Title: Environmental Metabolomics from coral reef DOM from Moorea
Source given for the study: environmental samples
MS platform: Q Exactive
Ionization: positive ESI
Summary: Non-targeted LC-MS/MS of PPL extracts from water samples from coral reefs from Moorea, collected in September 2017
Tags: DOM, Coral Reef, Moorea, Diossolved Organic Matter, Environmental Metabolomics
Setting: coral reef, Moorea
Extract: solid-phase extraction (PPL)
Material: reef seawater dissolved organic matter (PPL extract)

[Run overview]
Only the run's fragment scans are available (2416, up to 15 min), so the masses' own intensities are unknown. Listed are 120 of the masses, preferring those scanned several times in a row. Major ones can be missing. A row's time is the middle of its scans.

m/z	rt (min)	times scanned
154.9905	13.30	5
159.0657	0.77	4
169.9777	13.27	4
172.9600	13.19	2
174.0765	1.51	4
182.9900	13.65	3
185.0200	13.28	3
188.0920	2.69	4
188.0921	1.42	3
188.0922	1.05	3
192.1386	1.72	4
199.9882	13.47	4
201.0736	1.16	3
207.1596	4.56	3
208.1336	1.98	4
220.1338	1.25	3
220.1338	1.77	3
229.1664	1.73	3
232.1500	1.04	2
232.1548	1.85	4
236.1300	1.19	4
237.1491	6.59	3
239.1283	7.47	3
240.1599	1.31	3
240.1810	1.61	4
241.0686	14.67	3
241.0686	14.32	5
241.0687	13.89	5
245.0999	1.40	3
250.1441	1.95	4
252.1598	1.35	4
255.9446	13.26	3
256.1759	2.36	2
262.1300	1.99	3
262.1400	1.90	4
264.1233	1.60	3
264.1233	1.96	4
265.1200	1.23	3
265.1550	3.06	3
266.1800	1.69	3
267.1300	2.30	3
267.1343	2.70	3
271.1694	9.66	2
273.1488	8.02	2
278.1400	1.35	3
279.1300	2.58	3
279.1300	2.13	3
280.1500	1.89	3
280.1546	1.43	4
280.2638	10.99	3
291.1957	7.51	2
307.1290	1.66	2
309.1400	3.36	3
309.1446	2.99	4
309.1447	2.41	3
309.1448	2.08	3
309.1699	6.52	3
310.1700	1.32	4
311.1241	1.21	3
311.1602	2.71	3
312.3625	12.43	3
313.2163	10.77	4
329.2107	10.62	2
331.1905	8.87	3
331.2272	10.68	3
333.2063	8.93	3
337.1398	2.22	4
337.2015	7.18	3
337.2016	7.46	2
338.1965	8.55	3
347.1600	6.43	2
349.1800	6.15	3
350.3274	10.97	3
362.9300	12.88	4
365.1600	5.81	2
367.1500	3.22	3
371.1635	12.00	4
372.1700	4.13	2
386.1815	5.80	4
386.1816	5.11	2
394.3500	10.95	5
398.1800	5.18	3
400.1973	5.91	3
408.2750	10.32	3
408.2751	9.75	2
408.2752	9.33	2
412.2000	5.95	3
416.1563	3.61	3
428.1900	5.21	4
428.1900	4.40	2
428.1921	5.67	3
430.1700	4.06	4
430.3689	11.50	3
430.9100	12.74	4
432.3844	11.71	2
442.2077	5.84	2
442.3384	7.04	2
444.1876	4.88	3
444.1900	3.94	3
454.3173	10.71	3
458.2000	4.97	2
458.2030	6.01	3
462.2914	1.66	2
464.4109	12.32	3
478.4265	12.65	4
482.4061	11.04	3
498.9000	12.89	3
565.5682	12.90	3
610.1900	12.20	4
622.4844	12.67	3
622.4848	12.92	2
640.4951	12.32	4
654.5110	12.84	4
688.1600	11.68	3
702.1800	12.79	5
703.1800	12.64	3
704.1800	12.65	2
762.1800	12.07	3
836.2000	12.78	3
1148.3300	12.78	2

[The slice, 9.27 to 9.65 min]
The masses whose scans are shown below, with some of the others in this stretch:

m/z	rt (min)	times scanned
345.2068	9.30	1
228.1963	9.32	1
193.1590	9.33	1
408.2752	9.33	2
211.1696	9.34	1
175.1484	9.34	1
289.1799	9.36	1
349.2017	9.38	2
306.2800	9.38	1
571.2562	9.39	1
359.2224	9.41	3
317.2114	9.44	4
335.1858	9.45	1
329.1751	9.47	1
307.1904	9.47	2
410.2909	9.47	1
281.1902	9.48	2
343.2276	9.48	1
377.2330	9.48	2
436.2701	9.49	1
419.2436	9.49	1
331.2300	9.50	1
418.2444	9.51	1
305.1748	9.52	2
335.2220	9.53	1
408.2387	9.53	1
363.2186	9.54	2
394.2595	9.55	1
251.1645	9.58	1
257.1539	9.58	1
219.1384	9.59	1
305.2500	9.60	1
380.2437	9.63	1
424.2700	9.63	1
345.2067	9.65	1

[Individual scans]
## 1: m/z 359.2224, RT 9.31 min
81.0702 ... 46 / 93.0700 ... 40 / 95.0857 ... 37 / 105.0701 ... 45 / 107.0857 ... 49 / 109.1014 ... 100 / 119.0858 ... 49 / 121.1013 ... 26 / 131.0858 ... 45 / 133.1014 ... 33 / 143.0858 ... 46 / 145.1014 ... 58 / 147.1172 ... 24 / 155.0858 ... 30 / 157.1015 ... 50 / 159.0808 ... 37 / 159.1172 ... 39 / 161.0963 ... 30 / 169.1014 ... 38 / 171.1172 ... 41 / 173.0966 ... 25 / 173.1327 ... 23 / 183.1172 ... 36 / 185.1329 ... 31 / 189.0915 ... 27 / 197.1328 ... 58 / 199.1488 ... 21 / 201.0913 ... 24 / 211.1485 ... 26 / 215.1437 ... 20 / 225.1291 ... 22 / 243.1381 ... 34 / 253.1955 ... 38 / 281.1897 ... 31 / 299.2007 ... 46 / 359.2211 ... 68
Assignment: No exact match. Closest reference: 7-hydroxy-1,4a-dimethyl-9-oxo-7-propan-2-yl-2,3,4,4b,5,6,10,10a-octahydrophenanthrene-1-carboxylic acid, CC(C)C1(O)C=C2C(=O)CC3C(C)(C(=O)O)CCCC3(C)C2CC1 ([M+H-H2O]+ 317.2111), shifted by +42.0106 (+C2H2O). Ion formula C22H31O4+. Reads as an acetyl group added. Treat the relationship as a lead only.
Fragment ions:
  81.0702 = C6H9+
  93.0700 = C7H9+
  95.0857 = C7H11+
  105.0701 = C8H9+
  107.0857 = C8H11+
  109.1014 = C8H13+
  119.0858 = C9H11+
  121.1013 = C9H13+
  131.0858 = C10H11+
  133.1014 = C10H13+
  143.0858 = C11H11+
  145.1014 = C11H13+
  147.1172 = C11H15+
  155.0858 = C12H11+
  157.1015 = C12H13+
  159.0808 = C11H11O+
  159.1172 = C12H15+
  161.0963 = C11H13O+
  169.1014 = C13H13+
  171.1172 = C13H15+
  173.0966 = C12H13O+
  173.1327 = C13H17+
  183.1172 = C14H15+
  185.1329 = C14H17+
  189.0915 = C12H13O2+
  197.1328 = C15H17+
  201.0913 = C13H13O2+
  211.1485 = C16H19+
  215.1437 = C15H19O+
  243.1381 = C16H19O2+
  253.1955 = C19H25+
  299.2007 = C20H27O2+
  359.2211 = C22H31O4+ (precursor)

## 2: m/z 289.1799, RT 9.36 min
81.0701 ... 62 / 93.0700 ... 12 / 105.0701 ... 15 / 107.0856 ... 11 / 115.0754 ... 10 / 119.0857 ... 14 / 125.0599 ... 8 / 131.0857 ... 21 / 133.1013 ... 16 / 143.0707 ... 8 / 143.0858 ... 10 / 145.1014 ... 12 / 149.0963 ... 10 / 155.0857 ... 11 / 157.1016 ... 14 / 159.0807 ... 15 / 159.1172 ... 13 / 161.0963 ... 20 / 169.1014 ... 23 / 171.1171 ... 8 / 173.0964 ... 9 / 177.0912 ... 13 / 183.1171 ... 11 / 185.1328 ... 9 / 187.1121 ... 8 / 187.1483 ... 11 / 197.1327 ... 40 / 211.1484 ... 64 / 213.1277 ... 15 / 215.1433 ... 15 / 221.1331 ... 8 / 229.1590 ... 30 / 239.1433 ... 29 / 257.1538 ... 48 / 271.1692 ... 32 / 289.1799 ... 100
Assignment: The ion is C18H25O3+.
Fragment ions:
  81.0701 = C6H9+
  93.0700 = C7H9+
  105.0701 = C8H9+
  107.0856 = C8H11+
  115.0754 = C6H11O2+
  119.0857 = C9H11+
  125.0599 = C7H9O2+
  131.0857 = C10H11+
  133.1013 = C10H13+
  143.0707 = C7H11O3+
  143.0858 = C11H11+
  145.1014 = C11H13+
  149.0963 = C10H13O+
  155.0857 = C12H11+
  157.1016 = C12H13+
  159.0807 = C11H11O+
  159.1172 = C12H15+
  161.0963 = C11H13O+
  169.1014 = C13H13+
  171.1171 = C13H15+
  173.0964 = C12H13O+
  177.0912 = C11H13O2+
  183.1171 = C14H15+
  185.1328 = C14H17+
  187.1121 = C13H15O+
  187.1483 = C14H19+
  197.1327 = C15H17+
  211.1484 = C16H19+
  213.1277 = C15H17O+
  215.1433 = C15H19O+
  221.1331 = C17H17+
  229.1590 = C16H21O+
  239.1433 = C17H19O+
  257.1538 = C17H21O2+
  271.1692 = C18H23O2+
  289.1799 = C18H25O3+ (precursor)

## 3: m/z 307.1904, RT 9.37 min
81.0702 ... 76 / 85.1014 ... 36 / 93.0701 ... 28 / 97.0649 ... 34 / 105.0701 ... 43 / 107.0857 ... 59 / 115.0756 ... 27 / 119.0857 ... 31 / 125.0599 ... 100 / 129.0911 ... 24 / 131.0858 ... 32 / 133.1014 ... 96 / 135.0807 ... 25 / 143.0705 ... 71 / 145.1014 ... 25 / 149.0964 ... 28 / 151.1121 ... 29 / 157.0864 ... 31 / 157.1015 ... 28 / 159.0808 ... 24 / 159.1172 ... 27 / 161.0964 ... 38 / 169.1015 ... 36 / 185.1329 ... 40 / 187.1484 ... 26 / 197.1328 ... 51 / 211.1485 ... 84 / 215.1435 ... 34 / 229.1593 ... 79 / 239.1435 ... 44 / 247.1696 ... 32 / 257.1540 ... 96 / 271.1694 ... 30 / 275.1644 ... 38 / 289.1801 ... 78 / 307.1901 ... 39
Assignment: The ion is C18H27O4+.
Fragment ions:
  81.0702 = C6H9+
  85.1014 = C6H13+
  93.0701 = C7H9+
  97.0649 = C6H9O+
  105.0701 = C8H9+
  107.0857 = C8H11+
  115.0756 = C6H11O2+
  119.0857 = C9H11+
  125.0599 = C7H9O2+
  129.0911 = C7H13O2+
  131.0858 = C10H11+
  133.1014 = C10H13+
  135.0807 = C9H11O+
  143.0705 = C7H11O3+
  145.1014 = C11H13+
  149.0964 = C10H13O+
  151.1121 = C10H15O+
  157.0864 = C8H13O3+
  157.1015 = C12H13+
  159.0808 = C11H11O+
  159.1172 = C12H15+
  161.0964 = C11H13O+
  185.1329 = C14H17+
  187.1484 = C14H19+
  197.1328 = C15H17+
  211.1485 = C16H19+
  215.1435 = C15H19O+
  229.1593 = C16H21O+
  239.1435 = C17H19O+
  247.1696 = C16H23O2+
  257.1540 = C17H21O2+
  271.1694 = C18H23O2+
  275.1644 = C17H23O3+
  289.1801 = C18H25O3+
  307.1901 = C18H27O4+ (precursor)

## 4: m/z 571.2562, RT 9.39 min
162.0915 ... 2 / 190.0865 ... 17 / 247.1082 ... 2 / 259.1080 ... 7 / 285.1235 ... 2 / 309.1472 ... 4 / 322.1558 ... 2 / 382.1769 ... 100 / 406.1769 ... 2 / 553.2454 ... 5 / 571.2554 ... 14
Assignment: Ion C32H35N4O6+, likely [M+H]+ of C32H34N4O6; structure open.
Fragment ions:
  190.0865 = C11H12NO2+
  259.1080 = C14H15N2O3+
  382.1769 = C21H24N3O4+
  553.2454 = C32H33N4O5+
  571.2554 = C32H35N4O6+ (precursor)

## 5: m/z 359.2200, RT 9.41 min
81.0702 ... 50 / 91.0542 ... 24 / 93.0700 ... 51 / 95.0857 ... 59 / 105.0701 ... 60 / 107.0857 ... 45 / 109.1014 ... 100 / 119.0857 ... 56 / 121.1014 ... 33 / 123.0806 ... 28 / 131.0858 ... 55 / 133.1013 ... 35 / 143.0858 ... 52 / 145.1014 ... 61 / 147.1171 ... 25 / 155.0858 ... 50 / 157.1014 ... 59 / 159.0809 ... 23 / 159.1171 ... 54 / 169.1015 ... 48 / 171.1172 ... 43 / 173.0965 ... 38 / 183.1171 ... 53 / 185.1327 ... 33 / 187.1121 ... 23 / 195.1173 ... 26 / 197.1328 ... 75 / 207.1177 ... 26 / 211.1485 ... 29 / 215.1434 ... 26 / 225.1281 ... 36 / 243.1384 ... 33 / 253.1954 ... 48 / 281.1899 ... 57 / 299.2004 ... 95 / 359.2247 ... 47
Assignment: The ion is C22H31O4+.
Fragment ions:
  81.0702 = C6H9+
  91.0542 = C7H7+
  93.0700 = C7H9+
  95.0857 = C7H11+
  105.0701 = C8H9+
  107.0857 = C8H11+
  109.1014 = C8H13+
  119.0857 = C9H11+
  121.1014 = C9H13+
  123.0806 = C8H11O+
  131.0858 = C10H11+
  133.1013 = C10H13+
  143.0858 = C11H11+
  145.1014 = C11H13+
  147.1171 = C11H15+
  155.0858 = C12H11+
  157.1014 = C12H13+
  159.0809 = C11H11O+
  159.1171 = C12H15+
  169.1015 = C13H13+
  171.1172 = C13H15+
  173.0965 = C12H13O+
  183.1171 = C14H15+
  185.1327 = C14H17+
  187.1121 = C13H15O+
  195.1173 = C15H15+
  197.1328 = C15H17+
  211.1485 = C16H19+
  215.1434 = C15H19O+
  225.1281 = C16H17O+
  243.1384 = C16H19O2+
  253.1954 = C19H25+
  281.1899 = C20H25O+
  299.2004 = C20H27O2+
  359.2247 = C22H31O4+ (precursor)

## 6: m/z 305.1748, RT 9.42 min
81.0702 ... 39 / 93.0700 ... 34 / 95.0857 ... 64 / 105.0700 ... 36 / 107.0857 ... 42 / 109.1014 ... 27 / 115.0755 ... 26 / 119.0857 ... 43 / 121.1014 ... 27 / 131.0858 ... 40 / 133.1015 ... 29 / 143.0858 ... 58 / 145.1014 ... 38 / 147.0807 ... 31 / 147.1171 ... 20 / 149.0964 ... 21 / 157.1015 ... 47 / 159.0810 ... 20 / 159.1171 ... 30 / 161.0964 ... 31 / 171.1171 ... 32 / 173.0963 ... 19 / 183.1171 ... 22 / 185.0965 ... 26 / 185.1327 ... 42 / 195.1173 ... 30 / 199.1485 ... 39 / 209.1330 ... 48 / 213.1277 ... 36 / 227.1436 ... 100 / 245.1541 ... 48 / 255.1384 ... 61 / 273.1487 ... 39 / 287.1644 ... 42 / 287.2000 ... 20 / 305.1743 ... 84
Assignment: The ion is C18H25O4+.
Fragment ions:
  81.0702 = C6H9+
  93.0700 = C7H9+
  95.0857 = C7H11+
  105.0700 = C8H9+
  107.0857 = C8H11+
  109.1014 = C8H13+
  115.0755 = C6H11O2+
  119.0857 = C9H11+
  121.1014 = C9H13+
  131.0858 = C10H11+
  133.1015 = C10H13+
  143.0858 = C11H11+
  145.1014 = C11H13+
  147.0807 = C10H11O+
  147.1171 = C11H15+
  149.0964 = C10H13O+
  157.1015 = C12H13+
  159.0810 = C11H11O+
  159.1171 = C12H15+
  161.0964 = C11H13O+
  171.1171 = C13H15+
  173.0963 = C12H13O+
  183.1171 = C14H15+
  185.0965 = C13H13O+
  185.1327 = C14H17+
  195.1173 = C15H15+
  199.1485 = C15H19+
  209.1330 = C16H17+
  213.1277 = C15H17O+
  227.1436 = C16H19O+
  245.1541 = C16H21O2+
  255.1384 = C17H19O2+
  273.1487 = C17H21O3+
  287.1644 = C18H23O3+
  305.1743 = C18H25O4+ (precursor)

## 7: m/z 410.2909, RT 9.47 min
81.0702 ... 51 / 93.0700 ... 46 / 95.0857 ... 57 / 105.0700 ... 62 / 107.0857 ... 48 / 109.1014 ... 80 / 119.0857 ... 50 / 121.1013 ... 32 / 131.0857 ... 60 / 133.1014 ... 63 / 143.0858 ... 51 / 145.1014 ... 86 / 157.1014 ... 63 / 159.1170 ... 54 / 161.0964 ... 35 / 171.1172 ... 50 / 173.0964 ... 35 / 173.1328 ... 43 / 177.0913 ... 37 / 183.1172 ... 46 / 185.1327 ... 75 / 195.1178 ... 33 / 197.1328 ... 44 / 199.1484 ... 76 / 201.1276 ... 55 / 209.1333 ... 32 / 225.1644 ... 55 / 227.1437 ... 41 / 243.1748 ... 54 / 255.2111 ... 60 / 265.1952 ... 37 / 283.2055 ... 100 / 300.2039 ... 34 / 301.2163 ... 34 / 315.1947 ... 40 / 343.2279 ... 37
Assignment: Tentative composition C23H40NO5+.
Fragment ions:
  81.0702 = C6H9+
  93.0700 = C7H9+
  95.0857 = C7H11+
  105.0700 = C8H9+
  107.0857 = C8H11+
  109.1014 = C8H13+
  119.0857 = C9H11+
  121.1013 = C9H13+
  131.0857 = C10H11+
  133.1014 = C10H13+
  143.0858 = C11H11+
  145.1014 = C11H13+
  157.1014 = C12H13+
  159.1170 = C12H15+
  161.0964 = C11H13O+
  171.1172 = C13H15+
  173.0964 = C12H13O+
  173.1328 = C13H17+
  177.0913 = C11H13O2+
  183.1172 = C14H15+
  185.1327 = C14H17+
  195.1178 = C15H15+
  197.1328 = C15H17+
  199.1484 = C15H19+
  201.1276 = C14H17O+
  209.1333 = C16H17+
  225.1644 = C17H21+
  265.1952 = C20H25+
  283.2055 = C20H27O+
  301.2163 = C20H29O2+
  315.1947 = C20H27O3+
  343.2279 = C22H31O3+

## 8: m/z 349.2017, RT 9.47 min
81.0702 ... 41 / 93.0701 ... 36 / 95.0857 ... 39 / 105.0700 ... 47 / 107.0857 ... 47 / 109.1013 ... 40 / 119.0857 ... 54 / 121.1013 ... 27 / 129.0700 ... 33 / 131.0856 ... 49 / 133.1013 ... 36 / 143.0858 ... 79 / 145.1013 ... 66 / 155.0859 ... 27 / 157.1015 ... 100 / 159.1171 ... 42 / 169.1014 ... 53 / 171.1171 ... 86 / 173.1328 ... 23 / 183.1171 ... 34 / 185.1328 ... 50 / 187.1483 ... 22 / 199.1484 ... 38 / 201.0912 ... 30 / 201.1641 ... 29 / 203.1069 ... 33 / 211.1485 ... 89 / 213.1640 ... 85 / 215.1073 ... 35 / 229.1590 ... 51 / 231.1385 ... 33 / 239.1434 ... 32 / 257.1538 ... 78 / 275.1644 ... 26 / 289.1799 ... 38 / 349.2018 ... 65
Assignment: The ion is C20H29O5+.
Fragment ions:
  81.0702 = C6H9+
  93.0701 = C7H9+
  95.0857 = C7H11+
  105.0700 = C8H9+
  107.0857 = C8H11+
  109.1013 = C8H13+
  119.0857 = C9H11+
  121.1013 = C9H13+
  129.0700 = C10H9+
  131.0856 = C10H11+
  133.1013 = C10H13+
  143.0858 = C11H11+
  145.1013 = C11H13+
  155.0859 = C12H11+
  157.1015 = C12H13+
  159.1171 = C12H15+
  169.1014 = C13H13+
  171.1171 = C13H15+
  173.1328 = C13H17+
  183.1171 = C14H15+
  185.1328 = C14H17+
  187.1483 = C14H19+
  199.1484 = C15H19+
  201.0912 = C13H13O2+
  201.1641 = C15H21+
  203.1069 = C13H15O2+
  211.1485 = C16H19+
  213.1640 = C16H21+
  215.1073 = C14H15O2+
  229.1590 = C16H21O+
  231.1385 = C15H19O2+
  239.1434 = C17H19O+
  257.1538 = C17H21O2+
  275.1644 = C17H23O3+
  289.1799 = C18H25O3+
  349.2018 = C20H29O5+ (precursor)

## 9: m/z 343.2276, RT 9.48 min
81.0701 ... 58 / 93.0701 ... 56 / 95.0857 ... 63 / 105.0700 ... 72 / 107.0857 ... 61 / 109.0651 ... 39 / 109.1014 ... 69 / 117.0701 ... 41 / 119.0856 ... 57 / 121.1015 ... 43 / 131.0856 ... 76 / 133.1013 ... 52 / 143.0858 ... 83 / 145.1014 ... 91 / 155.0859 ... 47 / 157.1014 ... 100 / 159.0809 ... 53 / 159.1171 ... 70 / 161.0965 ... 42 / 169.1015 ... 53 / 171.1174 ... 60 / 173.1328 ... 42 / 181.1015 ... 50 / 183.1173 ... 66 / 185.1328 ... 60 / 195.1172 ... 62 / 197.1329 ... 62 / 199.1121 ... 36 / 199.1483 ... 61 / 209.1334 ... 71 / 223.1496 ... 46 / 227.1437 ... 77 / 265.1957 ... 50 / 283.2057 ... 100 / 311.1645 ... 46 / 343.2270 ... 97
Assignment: The ion is C22H31O3+.
Fragment ions:
  81.0701 = C6H9+
  93.0701 = C7H9+
  95.0857 = C7H11+
  105.0700 = C8H9+
  107.0857 = C8H11+
  109.0651 = C7H9O+
  109.1014 = C8H13+
  117.0701 = C9H9+
  119.0856 = C9H11+
  121.1015 = C9H13+
  131.0856 = C10H11+
  133.1013 = C10H13+
  143.0858 = C11H11+
  145.1014 = C11H13+
  155.0859 = C12H11+
  157.1014 = C12H13+
  159.0809 = C11H11O+
  159.1171 = C12H15+
  161.0965 = C11H13O+
  169.1015 = C13H13+
  171.1174 = C13H15+
  173.1328 = C13H17+
  181.1015 = C14H13+
  183.1173 = C14H15+
  185.1328 = C14H17+
  195.1172 = C15H15+
  197.1329 = C15H17+
  199.1121 = C14H15O+
  199.1483 = C15H19+
  209.1334 = C16H17+
  223.1496 = C17H19+
  227.1437 = C16H19O+
  265.1957 = C20H25+
  283.2057 = C20H27O+
  343.2270 = C22H31O3+ (precursor)

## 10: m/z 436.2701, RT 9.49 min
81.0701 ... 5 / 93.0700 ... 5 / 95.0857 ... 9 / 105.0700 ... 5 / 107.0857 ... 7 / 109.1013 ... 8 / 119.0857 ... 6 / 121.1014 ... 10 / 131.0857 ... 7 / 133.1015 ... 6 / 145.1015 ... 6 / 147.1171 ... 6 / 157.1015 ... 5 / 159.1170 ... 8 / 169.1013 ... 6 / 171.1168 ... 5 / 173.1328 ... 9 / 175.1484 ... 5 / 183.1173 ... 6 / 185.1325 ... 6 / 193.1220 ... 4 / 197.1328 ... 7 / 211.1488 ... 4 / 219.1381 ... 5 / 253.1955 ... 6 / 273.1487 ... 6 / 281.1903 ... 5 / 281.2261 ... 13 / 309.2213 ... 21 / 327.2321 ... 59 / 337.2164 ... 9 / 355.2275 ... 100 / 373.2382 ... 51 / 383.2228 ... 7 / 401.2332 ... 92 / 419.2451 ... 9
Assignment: [M+NH4]+ of C24H34O6; a weak lead is CC(C)C1=CC23CCC4C(C)(C(=O)O)CCCC4(C)C2CC1C(C(=O)O)C3C(=O)O or something close to it.
Fragment ions:
  81.0701 = C6H9+
  93.0700 = C7H9+
  95.0857 = C7H11+
  105.0700 = C8H9+
  107.0857 = C8H11+
  109.1013 = C8H13+
  119.0857 = C9H11+
  121.1014 = C9H13+
  131.0857 = C10H11+
  133.1015 = C10H13+
  145.1015 = C11H13+
  147.1171 = C11H15+
  157.1015 = C12H13+
  159.1170 = C12H15+
  169.1013 = C13H13+
  171.1168 = C13H15+
  173.1328 = C13H17+
  175.1484 = C13H19+
  183.1173 = C14H15+
  185.1325 = C14H17+
  193.1220 = C12H17O2+
  197.1328 = C15H17+
  211.1488 = C16H19+
  219.1381 = C14H19O2+
  253.1955 = C19H25+
  273.1487 = C17H21O3+
  281.2261 = C21H29+
  309.2213 = C22H29O+
  327.2321 = C22H31O2+
  337.2164 = C23H29O2+
  355.2275 = C23H31O3+
  373.2382 = C23H33O4+
  383.2228 = C24H31O4+
  401.2332 = C24H33O5+
  419.2451 = C24H35O6+
Possible structures for C24H34O6 [M+NH4]+ (probability):
  CC(C)C1=CC23CCC4C(C)(C(=O)O)CCCC4(C)C2CC1C(C(=O)O)C3C(=O)O: 0.36
  CC(C)C1=CC23CCC4C(C)(C(=O)O)CCCC4(C)C2CC1C(OC=O)C3C(=O)O: 0.06
  CC(C)C12C=C3C(CC4C(C)(C(=O)O)CCCC4(C)C3CC1)C(C(=O)O)C2C(=O)O: 0.04
  something else: 0.54

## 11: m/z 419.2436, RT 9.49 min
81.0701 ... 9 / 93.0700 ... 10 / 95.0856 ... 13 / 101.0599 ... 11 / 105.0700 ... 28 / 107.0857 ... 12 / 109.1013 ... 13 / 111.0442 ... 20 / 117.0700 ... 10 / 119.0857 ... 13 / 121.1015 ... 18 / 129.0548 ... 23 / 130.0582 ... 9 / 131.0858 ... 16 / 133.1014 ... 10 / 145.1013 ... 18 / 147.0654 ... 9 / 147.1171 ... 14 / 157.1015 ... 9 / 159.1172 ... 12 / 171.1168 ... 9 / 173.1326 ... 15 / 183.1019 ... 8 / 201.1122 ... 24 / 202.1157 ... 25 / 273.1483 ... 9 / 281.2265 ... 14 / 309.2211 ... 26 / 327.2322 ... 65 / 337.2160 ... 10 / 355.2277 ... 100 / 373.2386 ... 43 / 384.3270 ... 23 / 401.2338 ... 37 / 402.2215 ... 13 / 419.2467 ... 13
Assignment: Comes out with scan 10, and together they fit one molecule, C24H34O6, as [M+NH4]+ there and [M+H]+ here. That would make the ion C24H35O6+.
Fragment ions:
  81.0701 = C6H9+
  93.0700 = C7H9+
  95.0856 = C7H11+
  101.0599 = C5H9O2+
  105.0700 = C8H9+
  107.0857 = C8H11+
  109.1013 = C8H13+
  111.0442 = C6H7O2+
  117.0700 = C9H9+
  119.0857 = C9H11+
  121.1015 = C9H13+
  129.0548 = C6H9O3+
  131.0858 = C10H11+
  133.1014 = C10H13+
  145.1013 = C11H13+
  147.0654 = C6H11O4+
  147.1171 = C11H15+
  157.1015 = C12H13+
  159.1172 = C12H15+
  171.1168 = C13H15+
  173.1326 = C13H17+
  183.1019 = C10H15O3+
  201.1122 = C10H17O4+
  273.1483 = C17H21O3+
  281.2265 = C21H29+
  309.2211 = C22H29O+
  327.2322 = C22H31O2+
  337.2160 = C23H29O2+
  355.2277 = C23H31O3+
  373.2386 = C23H33O4+
  401.2338 = C24H33O5+
  419.2467 = C24H35O6+ (precursor)

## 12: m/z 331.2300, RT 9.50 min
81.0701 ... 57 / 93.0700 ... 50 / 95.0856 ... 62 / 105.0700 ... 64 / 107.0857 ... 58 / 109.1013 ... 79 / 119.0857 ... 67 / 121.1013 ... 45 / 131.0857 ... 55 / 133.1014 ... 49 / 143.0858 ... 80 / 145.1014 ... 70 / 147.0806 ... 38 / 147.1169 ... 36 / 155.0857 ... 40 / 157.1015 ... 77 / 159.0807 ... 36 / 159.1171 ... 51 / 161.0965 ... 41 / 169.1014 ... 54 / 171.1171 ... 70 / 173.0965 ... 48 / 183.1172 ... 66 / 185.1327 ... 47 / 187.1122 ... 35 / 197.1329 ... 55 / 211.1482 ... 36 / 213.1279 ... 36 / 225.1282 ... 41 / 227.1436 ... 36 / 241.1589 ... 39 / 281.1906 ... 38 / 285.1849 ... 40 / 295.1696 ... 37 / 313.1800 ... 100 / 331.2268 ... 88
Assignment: Tentative composition C21H31O3+.
Fragment ions:
  81.0701 = C6H9+
  93.0700 = C7H9+
  95.0856 = C7H11+
  105.0700 = C8H9+
  107.0857 = C8H11+
  109.1013 = C8H13+
  119.0857 = C9H11+
  121.1013 = C9H13+
  131.0857 = C10H11+
  133.1014 = C10H13+
  143.0858 = C11H11+
  145.1014 = C11H13+
  147.0806 = C10H11O+
  147.1169 = C11H15+
  155.0857 = C12H11+
  157.1015 = C12H13+
  159.0807 = C11H11O+
  159.1171 = C12H15+
  161.0965 = C11H13O+
  169.1014 = C13H13+
  171.1171 = C13H15+
  173.0965 = C12H13O+
  183.1172 = C14H15+
  185.1327 = C14H17+
  187.1122 = C13H15O+
  197.1329 = C15H17+
  211.1482 = C16H19+
  213.1279 = C15H17O+
  227.1436 = C16H19O+
  241.1589 = C17H21O+
  281.1906 = C20H25O+
  285.1849 = C19H25O2+
  331.2268 = C21H31O3+ (precursor)

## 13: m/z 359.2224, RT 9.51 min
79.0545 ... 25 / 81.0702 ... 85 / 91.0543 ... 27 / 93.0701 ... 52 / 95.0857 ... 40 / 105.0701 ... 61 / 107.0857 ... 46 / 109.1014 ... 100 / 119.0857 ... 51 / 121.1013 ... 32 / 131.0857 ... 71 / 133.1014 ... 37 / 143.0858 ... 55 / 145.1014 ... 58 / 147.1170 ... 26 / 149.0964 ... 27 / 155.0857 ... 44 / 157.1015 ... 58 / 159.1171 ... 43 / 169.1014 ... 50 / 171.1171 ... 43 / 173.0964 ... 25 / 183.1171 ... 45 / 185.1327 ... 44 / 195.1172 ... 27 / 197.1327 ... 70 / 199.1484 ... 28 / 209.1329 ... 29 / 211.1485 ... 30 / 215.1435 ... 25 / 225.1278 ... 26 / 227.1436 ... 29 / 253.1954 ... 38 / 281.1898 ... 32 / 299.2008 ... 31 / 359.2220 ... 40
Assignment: The ion is C22H31O4+.
Fragment ions:
  79.0545 = C6H7+
  81.0702 = C6H9+
  91.0543 = C7H7+
  93.0701 = C7H9+
  95.0857 = C7H11+
  105.0701 = C8H9+
  107.0857 = C8H11+
  109.1014 = C8H13+
  119.0857 = C9H11+
  121.1013 = C9H13+
  131.0857 = C10H11+
  133.1014 = C10H13+
  143.0858 = C11H11+
  145.1014 = C11H13+
  147.1170 = C11H15+
  149.0964 = C10H13O+
  155.0857 = C12H11+
  157.1015 = C12H13+
  159.1171 = C12H15+
  169.1014 = C13H13+
  171.1171 = C13H15+
  173.0964 = C12H13O+
  183.1171 = C14H15+
  185.1327 = C14H17+
  195.1172 = C15H15+
  197.1327 = C15H17+
  199.1484 = C15H19+
  209.1329 = C16H17+
  211.1485 = C16H19+
  215.1435 = C15H19O+
  225.1278 = C16H17O+
  227.1436 = C16H19O+
  253.1954 = C19H25+
  281.1898 = C20H25O+
  299.2008 = C20H27O2+
  359.2220 = C22H31O4+ (precursor)

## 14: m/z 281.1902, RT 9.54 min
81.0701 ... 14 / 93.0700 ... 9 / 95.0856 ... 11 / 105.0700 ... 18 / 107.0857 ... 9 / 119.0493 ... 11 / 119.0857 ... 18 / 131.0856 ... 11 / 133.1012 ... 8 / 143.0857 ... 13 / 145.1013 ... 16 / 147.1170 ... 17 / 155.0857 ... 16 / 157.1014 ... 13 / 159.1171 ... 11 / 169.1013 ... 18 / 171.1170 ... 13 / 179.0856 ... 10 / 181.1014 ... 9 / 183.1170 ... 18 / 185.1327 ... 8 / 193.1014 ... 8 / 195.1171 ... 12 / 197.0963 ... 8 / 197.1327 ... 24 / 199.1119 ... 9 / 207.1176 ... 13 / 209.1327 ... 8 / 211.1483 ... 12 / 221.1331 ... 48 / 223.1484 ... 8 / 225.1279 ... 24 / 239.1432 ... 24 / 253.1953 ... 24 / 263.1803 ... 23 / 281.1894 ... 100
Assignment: The ion is C20H25O+.
Fragment ions:
  81.0701 = C6H9+
  93.0700 = C7H9+
  95.0856 = C7H11+
  105.0700 = C8H9+
  107.0857 = C8H11+
  119.0493 = C8H7O+
  119.0857 = C9H11+
  131.0856 = C10H11+
  133.1012 = C10H13+
  143.0857 = C11H11+
  145.1013 = C11H13+
  147.1170 = C11H15+
  155.0857 = C12H11+
  157.1014 = C12H13+
  159.1171 = C12H15+
  169.1013 = C13H13+
  171.1170 = C13H15+
  179.0856 = C14H11+
  181.1014 = C14H13+
  183.1170 = C14H15+
  185.1327 = C14H17+
  193.1014 = C15H13+
  195.1171 = C15H15+
  197.0963 = C14H13O+
  197.1327 = C15H17+
  199.1119 = C14H15O+
  207.1176 = C16H15+
  209.1327 = C16H17+
  211.1483 = C16H19+
  221.1331 = C17H17+
  223.1484 = C17H19+
  225.1279 = C16H17O+
  239.1432 = C17H19O+
  253.1953 = C19H25+
  263.1803 = C20H23+
  281.1894 = C20H25O+ (precursor)

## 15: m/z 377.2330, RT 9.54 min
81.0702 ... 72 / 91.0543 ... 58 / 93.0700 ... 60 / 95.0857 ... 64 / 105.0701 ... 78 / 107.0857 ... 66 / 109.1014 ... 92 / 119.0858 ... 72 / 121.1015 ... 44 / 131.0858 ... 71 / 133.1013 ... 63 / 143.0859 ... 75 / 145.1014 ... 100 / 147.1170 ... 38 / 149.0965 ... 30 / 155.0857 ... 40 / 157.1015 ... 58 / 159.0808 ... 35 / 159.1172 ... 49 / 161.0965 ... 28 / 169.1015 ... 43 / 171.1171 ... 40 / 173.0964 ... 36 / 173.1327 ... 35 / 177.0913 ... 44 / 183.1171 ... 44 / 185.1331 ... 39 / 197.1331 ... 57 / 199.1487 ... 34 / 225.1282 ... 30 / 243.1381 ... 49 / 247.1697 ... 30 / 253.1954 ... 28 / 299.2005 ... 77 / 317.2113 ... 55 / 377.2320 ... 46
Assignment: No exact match. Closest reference: Iloprost, CC#CCC(C)C(O)C=CC1C(O)CC2CC(=CCCCC(=O)O)CC21 ([M+H-H2O]+ 343.2268), shifted by +34.0055 (+H2O2). That gives C22H33O5+. The scaffold is a hypothesis.
Fragment ions:
  81.0702 = C6H9+
  91.0543 = C7H7+
  93.0700 = C7H9+
  95.0857 = C7H11+
  105.0701 = C8H9+
  107.0857 = C8H11+
  109.1014 = C8H13+
  119.0858 = C9H11+
  121.1015 = C9H13+
  131.0858 = C10H11+
  133.1013 = C10H13+
  143.0859 = C11H11+
  145.1014 = C11H13+
  147.1170 = C11H15+
  149.0965 = C10H13O+
  155.0857 = C12H11+
  157.1015 = C12H13+
  159.1172 = C12H15+
  161.0965 = C11H13O+
  169.1015 = C13H13+
  171.1171 = C13H15+
  173.1327 = C13H17+
  177.0913 = C11H13O2+
  183.1171 = C14H15+
  185.1331 = C14H17+
  197.1331 = C15H17+
  199.1487 = C15H19+
  243.1381 = C16H19O2+
  377.2320 = C22H33O5+ (precursor)

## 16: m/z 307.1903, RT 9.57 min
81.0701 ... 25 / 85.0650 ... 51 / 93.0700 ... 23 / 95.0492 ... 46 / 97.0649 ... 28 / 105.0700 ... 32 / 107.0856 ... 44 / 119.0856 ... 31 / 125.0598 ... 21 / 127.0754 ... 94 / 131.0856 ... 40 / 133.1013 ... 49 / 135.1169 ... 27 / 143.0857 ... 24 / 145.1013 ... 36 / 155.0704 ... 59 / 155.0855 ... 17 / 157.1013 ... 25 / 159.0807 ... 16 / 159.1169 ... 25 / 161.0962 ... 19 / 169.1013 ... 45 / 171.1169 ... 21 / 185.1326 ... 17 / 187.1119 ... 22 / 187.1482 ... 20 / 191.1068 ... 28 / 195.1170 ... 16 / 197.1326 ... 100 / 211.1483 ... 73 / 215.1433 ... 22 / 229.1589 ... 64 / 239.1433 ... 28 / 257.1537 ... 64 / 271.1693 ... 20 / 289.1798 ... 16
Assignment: The ion is C18H27O4+.
Fragment ions:
  81.0701 = C6H9+
  85.0650 = C5H9O+
  93.0700 = C7H9+
  95.0492 = C6H7O+
  97.0649 = C6H9O+
  105.0700 = C8H9+
  107.0856 = C8H11+
  119.0856 = C9H11+
  125.0598 = C7H9O2+
  127.0754 = C7H11O2+
  131.0856 = C10H11+
  133.1013 = C10H13+
  135.1169 = C10H15+
  143.0857 = C11H11+
  145.1013 = C11H13+
  155.0704 = C8H11O3+
  155.0855 = C12H11+
  157.1013 = C12H13+
  159.0807 = C11H11O+
  159.1169 = C12H15+
  161.0962 = C11H13O+
  171.1169 = C13H15+
  185.1326 = C14H17+
  187.1119 = C13H15O+
  187.1482 = C14H19+
  191.1068 = C12H15O2+
  195.1170 = C15H15+
  197.1326 = C15H17+
  211.1483 = C16H19+
  215.1433 = C15H19O+
  229.1589 = C16H21O+
  239.1433 = C17H19O+
  257.1537 = C17H21O2+
  271.1693 = C18H23O2+
  289.1798 = C18H25O3+

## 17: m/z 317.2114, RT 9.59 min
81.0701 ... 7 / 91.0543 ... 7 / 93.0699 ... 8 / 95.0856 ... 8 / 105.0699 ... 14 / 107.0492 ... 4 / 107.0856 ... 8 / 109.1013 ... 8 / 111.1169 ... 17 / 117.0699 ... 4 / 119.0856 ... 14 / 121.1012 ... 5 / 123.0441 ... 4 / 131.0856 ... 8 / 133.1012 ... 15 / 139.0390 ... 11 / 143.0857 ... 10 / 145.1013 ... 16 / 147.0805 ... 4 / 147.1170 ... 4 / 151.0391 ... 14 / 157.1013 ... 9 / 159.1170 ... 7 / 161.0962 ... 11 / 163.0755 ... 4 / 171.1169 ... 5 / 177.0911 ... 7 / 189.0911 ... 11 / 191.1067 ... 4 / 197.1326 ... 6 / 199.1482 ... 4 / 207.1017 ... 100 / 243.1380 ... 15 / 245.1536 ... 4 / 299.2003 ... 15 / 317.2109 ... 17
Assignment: The ion is C20H29O3+.
Fragment ions:
  81.0701 = C6H9+
  91.0543 = C7H7+
  93.0699 = C7H9+
  95.0856 = C7H11+
  105.0699 = C8H9+
  107.0492 = C7H7O+
  107.0856 = C8H11+
  109.1013 = C8H13+
  111.1169 = C8H15+
  117.0699 = C9H9+
  119.0856 = C9H11+
  121.1012 = C9H13+
  131.0856 = C10H11+
  133.1012 = C10H13+
  139.0390 = C7H7O3+
  143.0857 = C11H11+
  145.1013 = C11H13+
  151.0391 = C8H7O3+
  157.1013 = C12H13+
  159.1170 = C12H15+
  161.0962 = C11H13O+
  163.0755 = C10H11O2+
  171.1169 = C13H15+
  177.0911 = C11H13O2+
  189.0911 = C12H13O2+
  191.1067 = C12H15O2+
  197.1326 = C15H17+
  199.1482 = C15H19+
  207.1017 = C12H15O3+
  243.1380 = C16H19O2+
  245.1536 = C16H21O2+
  299.2003 = C20H27O2+
  317.2109 = C20H29O3+ (precursor)

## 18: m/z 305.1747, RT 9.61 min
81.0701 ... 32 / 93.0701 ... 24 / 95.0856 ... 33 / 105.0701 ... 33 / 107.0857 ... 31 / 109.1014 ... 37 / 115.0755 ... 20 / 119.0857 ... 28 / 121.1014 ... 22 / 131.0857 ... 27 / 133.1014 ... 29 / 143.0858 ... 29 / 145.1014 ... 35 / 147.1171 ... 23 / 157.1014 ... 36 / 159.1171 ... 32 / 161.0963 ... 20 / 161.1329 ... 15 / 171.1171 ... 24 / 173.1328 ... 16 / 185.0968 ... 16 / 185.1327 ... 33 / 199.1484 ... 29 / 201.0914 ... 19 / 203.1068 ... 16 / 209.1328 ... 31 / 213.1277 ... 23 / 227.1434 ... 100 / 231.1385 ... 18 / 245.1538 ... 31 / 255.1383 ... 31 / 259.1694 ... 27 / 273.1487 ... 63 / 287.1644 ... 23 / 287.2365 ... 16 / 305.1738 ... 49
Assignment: The ion is C18H25O4+.
Fragment ions:
  81.0701 = C6H9+
  93.0701 = C7H9+
  95.0856 = C7H11+
  105.0701 = C8H9+
  107.0857 = C8H11+
  109.1014 = C8H13+
  115.0755 = C6H11O2+
  119.0857 = C9H11+
  121.1014 = C9H13+
  131.0857 = C10H11+
  133.1014 = C10H13+
  143.0858 = C11H11+
  145.1014 = C11H13+
  147.1171 = C11H15+
  157.1014 = C12H13+
  159.1171 = C12H15+
  161.0963 = C11H13O+
  161.1329 = C12H17+
  171.1171 = C13H15+
  173.1328 = C13H17+
  185.0968 = C13H13O+
  185.1327 = C14H17+
  199.1484 = C15H19+
  201.0914 = C13H13O2+
  203.1068 = C13H15O2+
  209.1328 = C16H17+
  213.1277 = C15H17O+
  227.1434 = C16H19O+
  231.1385 = C15H19O2+
  245.1538 = C16H21O2+
  255.1383 = C17H19O2+
  259.1694 = C17H23O2+
  273.1487 = C17H21O3+
  287.1644 = C18H23O3+
  305.1738 = C18H25O4+ (precursor)

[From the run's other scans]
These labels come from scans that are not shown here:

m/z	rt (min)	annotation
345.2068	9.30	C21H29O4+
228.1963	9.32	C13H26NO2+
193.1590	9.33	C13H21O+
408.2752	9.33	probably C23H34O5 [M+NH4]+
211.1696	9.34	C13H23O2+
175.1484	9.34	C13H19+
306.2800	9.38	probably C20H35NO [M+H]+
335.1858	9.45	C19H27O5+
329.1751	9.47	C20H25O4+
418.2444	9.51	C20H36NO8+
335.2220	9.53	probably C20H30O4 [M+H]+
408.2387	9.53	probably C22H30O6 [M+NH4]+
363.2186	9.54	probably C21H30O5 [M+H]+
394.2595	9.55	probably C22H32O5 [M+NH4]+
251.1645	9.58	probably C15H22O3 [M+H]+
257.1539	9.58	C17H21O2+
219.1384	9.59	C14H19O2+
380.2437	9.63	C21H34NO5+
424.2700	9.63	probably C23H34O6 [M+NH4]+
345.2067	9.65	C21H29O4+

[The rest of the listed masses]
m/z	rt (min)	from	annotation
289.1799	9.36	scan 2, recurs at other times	C18H25O3+ (perhaps background, or a peak's tail)
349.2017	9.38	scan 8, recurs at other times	C20H29O5+ (perhaps background, or a peak's tail)
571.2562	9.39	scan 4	probably C32H34N4O6 [M+H]+
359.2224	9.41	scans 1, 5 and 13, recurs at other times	C22H31O4+ (perhaps background, or a peak's tail)
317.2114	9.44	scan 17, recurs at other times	C20H29O3+ (perhaps background, or a peak's tail)
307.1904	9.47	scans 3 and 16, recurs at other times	C18H27O4+ (perhaps background, or a peak's tail)
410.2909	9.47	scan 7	tentatively C23H40NO5+
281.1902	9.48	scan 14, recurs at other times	C20H25O+ (perhaps background, or a peak's tail)
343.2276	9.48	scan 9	C22H31O3+
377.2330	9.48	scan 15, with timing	probably [M+H]+ of the molecule that gives 394.2595 (C22H32O5)
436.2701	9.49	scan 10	tentatively CC(C)C1=CC23CCC4C(C)(C(=O)O)CCCC4(C)C2CC1C(C(=O)O)C3C(=O)O or an isomer, C24H34O6 [M+NH4]+
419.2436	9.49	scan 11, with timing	probably [M+H]+ of the molecule that gives 436.2701 (C24H34O6)
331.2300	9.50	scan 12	tentatively C21H31O3+
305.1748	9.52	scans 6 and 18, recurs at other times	C18H25O4+ (perhaps background, or a peak's tail)
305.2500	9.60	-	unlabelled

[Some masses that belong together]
- At 9.49 min, 2 masses probably come from one molecule, tentatively CC(C)C1=CC23CCC4C(C)(C(=O)O)CCCC4(C)C2CC1C(C(=O)O)C3C(=O)O or an isomer (C24H34O6): 436.2701 [M+NH4]+ and 419.2436 [M+H]+.
- At 9.55 min, 2 masses probably come from one molecule, C22H32O5: 394.2595 [M+NH4]+ and 377.2330 [M+H]+.